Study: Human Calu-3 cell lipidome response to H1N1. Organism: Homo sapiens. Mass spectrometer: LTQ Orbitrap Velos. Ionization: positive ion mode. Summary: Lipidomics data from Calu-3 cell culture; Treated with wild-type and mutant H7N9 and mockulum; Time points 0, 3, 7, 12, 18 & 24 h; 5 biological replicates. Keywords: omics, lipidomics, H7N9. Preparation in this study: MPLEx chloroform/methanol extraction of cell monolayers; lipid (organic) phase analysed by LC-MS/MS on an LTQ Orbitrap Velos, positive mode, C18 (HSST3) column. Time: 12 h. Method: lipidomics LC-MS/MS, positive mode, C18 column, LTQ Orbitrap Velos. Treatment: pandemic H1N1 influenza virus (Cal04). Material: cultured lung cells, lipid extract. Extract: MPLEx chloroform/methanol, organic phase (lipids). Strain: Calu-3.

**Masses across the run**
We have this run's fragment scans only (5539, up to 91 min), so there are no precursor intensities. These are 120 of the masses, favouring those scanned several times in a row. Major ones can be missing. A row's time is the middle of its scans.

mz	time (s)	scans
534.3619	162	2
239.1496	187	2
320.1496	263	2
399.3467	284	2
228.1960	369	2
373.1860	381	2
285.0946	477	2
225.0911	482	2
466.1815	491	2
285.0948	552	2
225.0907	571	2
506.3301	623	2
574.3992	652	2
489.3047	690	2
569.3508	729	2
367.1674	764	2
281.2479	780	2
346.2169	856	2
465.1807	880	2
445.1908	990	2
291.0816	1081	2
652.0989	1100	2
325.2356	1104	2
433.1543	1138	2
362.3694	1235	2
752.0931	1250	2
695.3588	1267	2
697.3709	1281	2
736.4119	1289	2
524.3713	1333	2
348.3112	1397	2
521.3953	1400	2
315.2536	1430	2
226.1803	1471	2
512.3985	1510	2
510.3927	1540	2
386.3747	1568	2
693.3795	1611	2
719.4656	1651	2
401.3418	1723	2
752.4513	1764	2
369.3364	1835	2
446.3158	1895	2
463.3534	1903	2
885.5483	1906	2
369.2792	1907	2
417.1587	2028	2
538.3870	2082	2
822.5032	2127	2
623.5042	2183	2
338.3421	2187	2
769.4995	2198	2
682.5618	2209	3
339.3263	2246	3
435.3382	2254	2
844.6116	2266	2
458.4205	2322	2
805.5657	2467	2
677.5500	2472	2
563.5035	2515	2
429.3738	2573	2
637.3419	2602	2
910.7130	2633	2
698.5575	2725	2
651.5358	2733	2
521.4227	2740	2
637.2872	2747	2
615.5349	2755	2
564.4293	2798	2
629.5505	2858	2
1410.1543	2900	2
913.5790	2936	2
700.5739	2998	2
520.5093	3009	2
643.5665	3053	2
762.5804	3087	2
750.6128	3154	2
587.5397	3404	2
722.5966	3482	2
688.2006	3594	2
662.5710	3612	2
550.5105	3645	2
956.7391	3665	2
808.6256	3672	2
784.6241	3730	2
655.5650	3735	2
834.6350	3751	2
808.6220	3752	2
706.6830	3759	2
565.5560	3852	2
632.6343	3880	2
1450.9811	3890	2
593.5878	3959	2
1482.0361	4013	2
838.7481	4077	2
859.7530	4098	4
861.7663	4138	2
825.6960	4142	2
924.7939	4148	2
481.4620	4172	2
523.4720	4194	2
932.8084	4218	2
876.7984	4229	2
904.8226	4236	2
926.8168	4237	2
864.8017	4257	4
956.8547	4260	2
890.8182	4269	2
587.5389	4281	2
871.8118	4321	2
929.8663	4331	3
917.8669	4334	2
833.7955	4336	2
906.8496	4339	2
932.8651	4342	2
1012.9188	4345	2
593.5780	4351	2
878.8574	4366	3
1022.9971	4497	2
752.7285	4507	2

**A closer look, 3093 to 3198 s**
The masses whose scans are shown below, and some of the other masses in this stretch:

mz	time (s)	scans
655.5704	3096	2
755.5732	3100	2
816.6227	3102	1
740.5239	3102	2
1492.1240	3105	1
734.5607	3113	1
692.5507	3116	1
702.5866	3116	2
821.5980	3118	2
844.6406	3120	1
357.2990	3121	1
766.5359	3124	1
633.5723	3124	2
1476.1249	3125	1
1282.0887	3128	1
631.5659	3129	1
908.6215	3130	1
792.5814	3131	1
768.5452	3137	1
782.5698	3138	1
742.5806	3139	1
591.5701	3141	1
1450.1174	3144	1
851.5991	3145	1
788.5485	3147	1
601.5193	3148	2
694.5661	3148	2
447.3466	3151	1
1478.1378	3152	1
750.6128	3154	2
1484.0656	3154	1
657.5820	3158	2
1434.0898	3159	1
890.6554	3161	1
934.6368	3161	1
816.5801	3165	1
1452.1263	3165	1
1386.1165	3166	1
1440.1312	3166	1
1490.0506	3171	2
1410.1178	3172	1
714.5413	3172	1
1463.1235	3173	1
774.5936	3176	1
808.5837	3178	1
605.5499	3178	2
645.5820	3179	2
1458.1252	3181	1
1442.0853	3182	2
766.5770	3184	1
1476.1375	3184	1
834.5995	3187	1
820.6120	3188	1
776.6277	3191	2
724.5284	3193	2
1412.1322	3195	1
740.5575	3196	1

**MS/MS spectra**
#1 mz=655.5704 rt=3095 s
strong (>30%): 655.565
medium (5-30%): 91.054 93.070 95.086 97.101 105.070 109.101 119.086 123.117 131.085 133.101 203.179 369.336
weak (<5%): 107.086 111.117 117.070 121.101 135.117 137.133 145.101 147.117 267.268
Ion formula probably C43H75O4+. (p = 0.52).
Fragment ions:
91.054 C7H7+
93.070 C7H9+
95.086 C7H11+
97.101 C7H13+
105.070 C8H9+
107.086 C8H11+
109.101 C8H13+
111.117 C8H15+
117.070 C9H9+
119.086 C9H11+
121.101 C9H13+
123.117 C9H15+
131.085 C10H11+
133.101 C10H13+
135.117 C10H15+
137.133 C10H17+
145.101 C11H13+
147.117 C11H15+
203.179 C15H23+
267.268 C18H35O+
369.336 C23H45O3+
655.565 precursor

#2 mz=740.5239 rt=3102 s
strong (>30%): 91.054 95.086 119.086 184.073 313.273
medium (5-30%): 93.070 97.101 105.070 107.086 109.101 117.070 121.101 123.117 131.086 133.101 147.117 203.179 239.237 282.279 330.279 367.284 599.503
The ion is C41H75NO8P+. (p = 1.00). Class: Glycerophospholipids.
Fragment ions:
91.054 C7H7+
93.070 C7H9+
95.086 C7H11+
97.101 C7H13+
105.070 C8H9+
107.086 C8H11+
109.101 C8H13+
117.070 C9H9+
119.086 C9H11+
121.101 C9H13+
123.117 C9H15+
131.086 C10H11+
133.101 C10H13+
147.117 C11H15+
184.073 C5H15NO4P+
203.179 C15H23+
239.237 C16H31O+
282.279 C18H36NO+
313.273 C19H37O3+
330.279 C22H36NO+
367.284 C22H39O4+
599.503 C39H67O4+

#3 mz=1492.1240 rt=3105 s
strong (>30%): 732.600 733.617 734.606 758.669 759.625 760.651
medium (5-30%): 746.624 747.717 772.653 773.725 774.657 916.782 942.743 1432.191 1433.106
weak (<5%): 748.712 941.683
Ion formula probably C82H161N2O16P2+. This ion alone may not settle the call. Much of the strong signal is not assigned to this ion.

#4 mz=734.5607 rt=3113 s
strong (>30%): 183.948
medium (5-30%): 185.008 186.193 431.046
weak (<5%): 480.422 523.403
Ranked ion formulas (unconfirmed): C40H82NO6P2+, score 0.22.

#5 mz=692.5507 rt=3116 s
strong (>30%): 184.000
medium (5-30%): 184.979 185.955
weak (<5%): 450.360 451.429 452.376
Ion formula probably C38H77NO7P+. What was isolated is the M+2 isotope of that ion. (p = 0.66)

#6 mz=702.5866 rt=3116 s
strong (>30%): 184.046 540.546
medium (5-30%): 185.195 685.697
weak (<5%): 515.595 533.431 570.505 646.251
A weak lead: HexCer 34:0;O2, C40H79NO8, [M+H]+. A better scan would help confirm this. (p = 0.64).
Fragment ions:
184.046 C4H10NO7+

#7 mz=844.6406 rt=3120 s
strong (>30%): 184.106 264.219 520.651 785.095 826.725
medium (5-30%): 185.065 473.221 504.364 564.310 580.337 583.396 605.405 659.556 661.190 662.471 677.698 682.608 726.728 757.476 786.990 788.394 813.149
Ion formula probably C47H91NO9P+. A better scan would help confirm this.

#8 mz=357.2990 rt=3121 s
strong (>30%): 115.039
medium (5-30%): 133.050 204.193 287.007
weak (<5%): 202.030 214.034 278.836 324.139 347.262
Ion C21H41O4+, likely [M+H]+ of C21H40O4; structure open. (p = 0.97). Class: Fatty Acyls.
Fragment ions:
115.039 C5H7O3+
133.050 C5H9O4+

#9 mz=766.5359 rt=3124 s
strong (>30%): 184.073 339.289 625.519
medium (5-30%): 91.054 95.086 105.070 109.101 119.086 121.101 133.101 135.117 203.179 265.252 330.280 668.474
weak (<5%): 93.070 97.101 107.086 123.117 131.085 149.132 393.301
The ion is C43H77NO8P+. (p = 1.00).
Fragment ions:
91.054 C7H7+
95.086 C7H11+
97.101 C7H13+
105.070 C8H9+
107.086 C8H11+
109.101 C8H13+
119.086 C9H11+
121.101 C9H13+
133.101 C10H13+
135.117 C10H15+
184.073 C5H15NO4P+
203.179 C15H23+
265.252 C18H33O+
330.280 C22H36NO+
339.289 C21H39O3+
625.519 C41H69O4+

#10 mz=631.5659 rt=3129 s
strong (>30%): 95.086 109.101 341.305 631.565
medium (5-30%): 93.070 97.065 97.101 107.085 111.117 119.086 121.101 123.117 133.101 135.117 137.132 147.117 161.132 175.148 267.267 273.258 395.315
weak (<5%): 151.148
Ion C41H75O4+, likely [M+H-H2O]+ of C41H76O5; structure open. (p = 0.91). Class: Glycerolipids.
Fragment ions:
93.070 C7H9+
95.086 C7H11+
97.065 C6H9O+
97.101 C7H13+
107.085 C8H11+
109.101 C8H13+
111.117 C8H15+
119.086 C9H11+
121.101 C9H13+
123.117 C9H15+
133.101 C10H13+
135.117 C10H15+
137.132 C10H17+
147.117 C11H15+
161.132 C12H17+
175.148 C13H19+
267.267 C18H35O+
273.258 C20H33+
341.305 C21H41O3+
395.315 C24H43O4+
631.565 precursor

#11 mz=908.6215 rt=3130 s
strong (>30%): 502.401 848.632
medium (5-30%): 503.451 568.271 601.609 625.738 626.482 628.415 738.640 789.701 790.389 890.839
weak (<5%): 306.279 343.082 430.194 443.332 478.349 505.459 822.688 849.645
Ion formula probably C47H91NO13P+. This ion alone may not settle the call.

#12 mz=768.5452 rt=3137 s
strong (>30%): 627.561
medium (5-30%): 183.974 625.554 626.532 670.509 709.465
Probably PE 38:5, C43H76NO8P, as [M+H]+. What was isolated is the M+2 isotope of that ion. (p = 0.82)

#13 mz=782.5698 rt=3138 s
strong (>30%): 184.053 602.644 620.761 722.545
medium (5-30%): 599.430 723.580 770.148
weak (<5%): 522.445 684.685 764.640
Ion formula probably C44H81NO8P+.

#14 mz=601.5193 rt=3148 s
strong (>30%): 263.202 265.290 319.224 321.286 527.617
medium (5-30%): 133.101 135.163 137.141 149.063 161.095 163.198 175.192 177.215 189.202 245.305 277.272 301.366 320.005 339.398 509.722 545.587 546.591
Ion formula probably C39H69O4+.

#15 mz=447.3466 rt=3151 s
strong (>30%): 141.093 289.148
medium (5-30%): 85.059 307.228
Ion formula probably C28H47O4+. Much of the strong signal is not assigned to this ion.

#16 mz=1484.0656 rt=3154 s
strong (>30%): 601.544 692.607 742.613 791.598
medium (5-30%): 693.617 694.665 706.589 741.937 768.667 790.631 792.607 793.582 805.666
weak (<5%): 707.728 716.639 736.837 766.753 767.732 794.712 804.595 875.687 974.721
Ion formula probably C82H153N2O16P2+. This ion alone may not settle the call. Much of the strong signal is not assigned to this ion.

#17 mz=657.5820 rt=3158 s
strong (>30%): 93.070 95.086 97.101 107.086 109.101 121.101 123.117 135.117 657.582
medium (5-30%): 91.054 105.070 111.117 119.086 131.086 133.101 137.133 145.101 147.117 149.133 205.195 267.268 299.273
Ion C43H77O4+, likely [M+H-H2O]+ of C43H78O5; structure open. (p = 0.93). Class: Glycerolipids.
Fragment ions:
91.054 C7H7+
93.070 C7H9+
95.086 C7H11+
97.101 C7H13+
105.070 C8H9+
107.086 C8H11+
109.101 C8H13+
111.117 C8H15+
119.086 C9H11+
121.101 C9H13+
123.117 C9H15+
131.086 C10H11+
133.101 C10H13+
135.117 C10H15+
137.133 C10H17+
145.101 C11H13+
147.117 C11H15+
149.133 C11H17+
205.195 C15H25+
267.268 C18H35O+
299.273 C22H35+
657.582 precursor

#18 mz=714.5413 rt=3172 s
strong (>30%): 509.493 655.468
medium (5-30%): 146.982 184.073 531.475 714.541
Probably PC O-30:0, C38H78NO7P, as [M+Na]+. (p = 0.89).
Fragment ions:
146.982 C2H5NaO4P+
509.493 C33H65O3+
655.468 C35H69NaO7P+ (loss of C3H9N)
714.541 precursor

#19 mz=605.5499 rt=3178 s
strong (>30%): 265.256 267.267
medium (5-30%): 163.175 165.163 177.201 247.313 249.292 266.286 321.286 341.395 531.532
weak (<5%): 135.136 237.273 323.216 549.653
The ion is C39H73O4+. A better scan would help confirm this.

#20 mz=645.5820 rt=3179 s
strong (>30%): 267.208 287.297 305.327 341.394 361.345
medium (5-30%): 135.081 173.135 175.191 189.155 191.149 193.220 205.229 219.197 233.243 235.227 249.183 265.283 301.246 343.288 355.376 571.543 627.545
Ion formula probably C42H77O4+.

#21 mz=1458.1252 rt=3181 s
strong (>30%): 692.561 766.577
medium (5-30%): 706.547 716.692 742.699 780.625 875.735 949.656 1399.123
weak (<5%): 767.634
Ion formula probably C80H160N2NaO14P2+. This ion alone may not settle the call. Much of the strong signal is not assigned to this ion.

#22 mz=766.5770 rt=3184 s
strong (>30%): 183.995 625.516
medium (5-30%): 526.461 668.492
Ion formula probably C44H81NO7P+. (p = 0.59).
Fragment ions:
526.461 C35H60NO2+
625.516 C34H74O7P+

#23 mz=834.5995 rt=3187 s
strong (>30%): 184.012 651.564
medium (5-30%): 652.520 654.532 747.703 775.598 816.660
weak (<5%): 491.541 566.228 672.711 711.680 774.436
Ion formula probably C48H85NO8P+. A better scan would help confirm this.

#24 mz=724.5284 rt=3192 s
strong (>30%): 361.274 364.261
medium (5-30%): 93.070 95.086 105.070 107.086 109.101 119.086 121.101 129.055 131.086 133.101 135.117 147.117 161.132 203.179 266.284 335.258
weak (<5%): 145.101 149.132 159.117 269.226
The ion is C41H75NO7P+. (p = 1.00). Class: Glycerophospholipids.
Fragment ions:
93.070 C7H9+
95.086 C7H11+
105.070 C8H9+
107.086 C8H11+
109.101 C8H13+
119.086 C9H11+
121.101 C9H13+
129.055 C6H9O3+
131.086 C10H11+
133.101 C10H13+
135.117 C10H15+
145.101 C11H13+
147.117 C11H15+
149.132 C11H17+
159.117 C12H15+
161.132 C12H17+
203.179 C15H23+
266.284 C18H36N+
269.226 C20H29+
335.258 C21H35O3+
361.274 C23H37O3+
364.261 C18H39NO4P+

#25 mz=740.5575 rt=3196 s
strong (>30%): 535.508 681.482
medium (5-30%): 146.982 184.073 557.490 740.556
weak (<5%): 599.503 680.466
A weak lead: PC O-32:1, C40H80NO7P, [M+Na]+. (p = 0.55).
Fragment ions:
146.982 C2H5NaO4P+
557.490 C35H66NaO3+
681.482 C37H71NaO7P+ (loss of C3H9N)
740.556 precursor

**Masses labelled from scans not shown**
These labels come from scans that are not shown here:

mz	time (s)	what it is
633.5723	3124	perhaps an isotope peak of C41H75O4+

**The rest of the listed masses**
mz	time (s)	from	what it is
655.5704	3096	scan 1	tentatively C43H75O4+
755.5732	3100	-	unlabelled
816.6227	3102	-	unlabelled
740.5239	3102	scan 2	C41H75NO8P+
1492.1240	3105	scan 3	tentatively C82H161N2O16P2+ (the spectrum may be mixed)
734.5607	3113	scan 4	unlabelled
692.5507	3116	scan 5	perhaps an isotope peak of C38H77NO7P+
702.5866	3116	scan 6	tentatively HexCer 34:0;O2, C40H79NO8 [M+H]+
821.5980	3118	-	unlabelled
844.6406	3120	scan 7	tentatively C47H91NO9P+
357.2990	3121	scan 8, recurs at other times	probably C21H40O4 [M+H]+ (perhaps background, or a peak's tail)
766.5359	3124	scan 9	C43H77NO8P+
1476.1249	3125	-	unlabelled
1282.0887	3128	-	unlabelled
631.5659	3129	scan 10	probably C41H76O5 [M+H-H2O]+
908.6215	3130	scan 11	tentatively C47H91NO13P+
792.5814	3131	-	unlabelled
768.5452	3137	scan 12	perhaps an isotope peak of C43H77NO8P+
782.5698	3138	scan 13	tentatively C44H81NO8P+
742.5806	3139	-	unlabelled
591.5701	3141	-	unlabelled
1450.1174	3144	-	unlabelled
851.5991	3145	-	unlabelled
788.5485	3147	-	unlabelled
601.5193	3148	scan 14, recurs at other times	tentatively C39H69O4+ (perhaps background, or a peak's tail)
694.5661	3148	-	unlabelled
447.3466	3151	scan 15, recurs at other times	tentatively C28H47O4+ (the spectrum may be mixed) (perhaps background, or a peak's tail)
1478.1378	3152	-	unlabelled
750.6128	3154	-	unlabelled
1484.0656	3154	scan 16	tentatively C82H153N2O16P2+ (the spectrum may be mixed)
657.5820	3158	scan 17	probably C43H78O5 [M+H-H2O]+
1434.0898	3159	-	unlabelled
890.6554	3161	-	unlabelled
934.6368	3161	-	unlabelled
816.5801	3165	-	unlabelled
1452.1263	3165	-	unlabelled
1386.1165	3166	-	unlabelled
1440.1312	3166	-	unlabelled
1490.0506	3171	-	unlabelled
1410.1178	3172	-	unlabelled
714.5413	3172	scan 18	likely PC O-30:0, C38H78NO7P [M+Na]+
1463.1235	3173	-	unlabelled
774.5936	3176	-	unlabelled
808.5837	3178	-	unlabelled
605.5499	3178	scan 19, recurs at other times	probably C39H73O4+ (perhaps background, or a peak's tail)
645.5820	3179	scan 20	tentatively C42H77O4+
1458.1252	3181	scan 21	tentatively C80H160N2NaO14P2+ (the spectrum may be mixed)
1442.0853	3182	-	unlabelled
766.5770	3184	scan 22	tentatively C44H81NO7P+
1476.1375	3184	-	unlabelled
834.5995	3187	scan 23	tentatively C48H85NO8P+
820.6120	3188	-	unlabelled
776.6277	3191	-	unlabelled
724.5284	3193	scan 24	C41H75NO7P+
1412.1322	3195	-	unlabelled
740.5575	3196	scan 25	tentatively PC O-32:1, C40H80NO7P [M+Na]+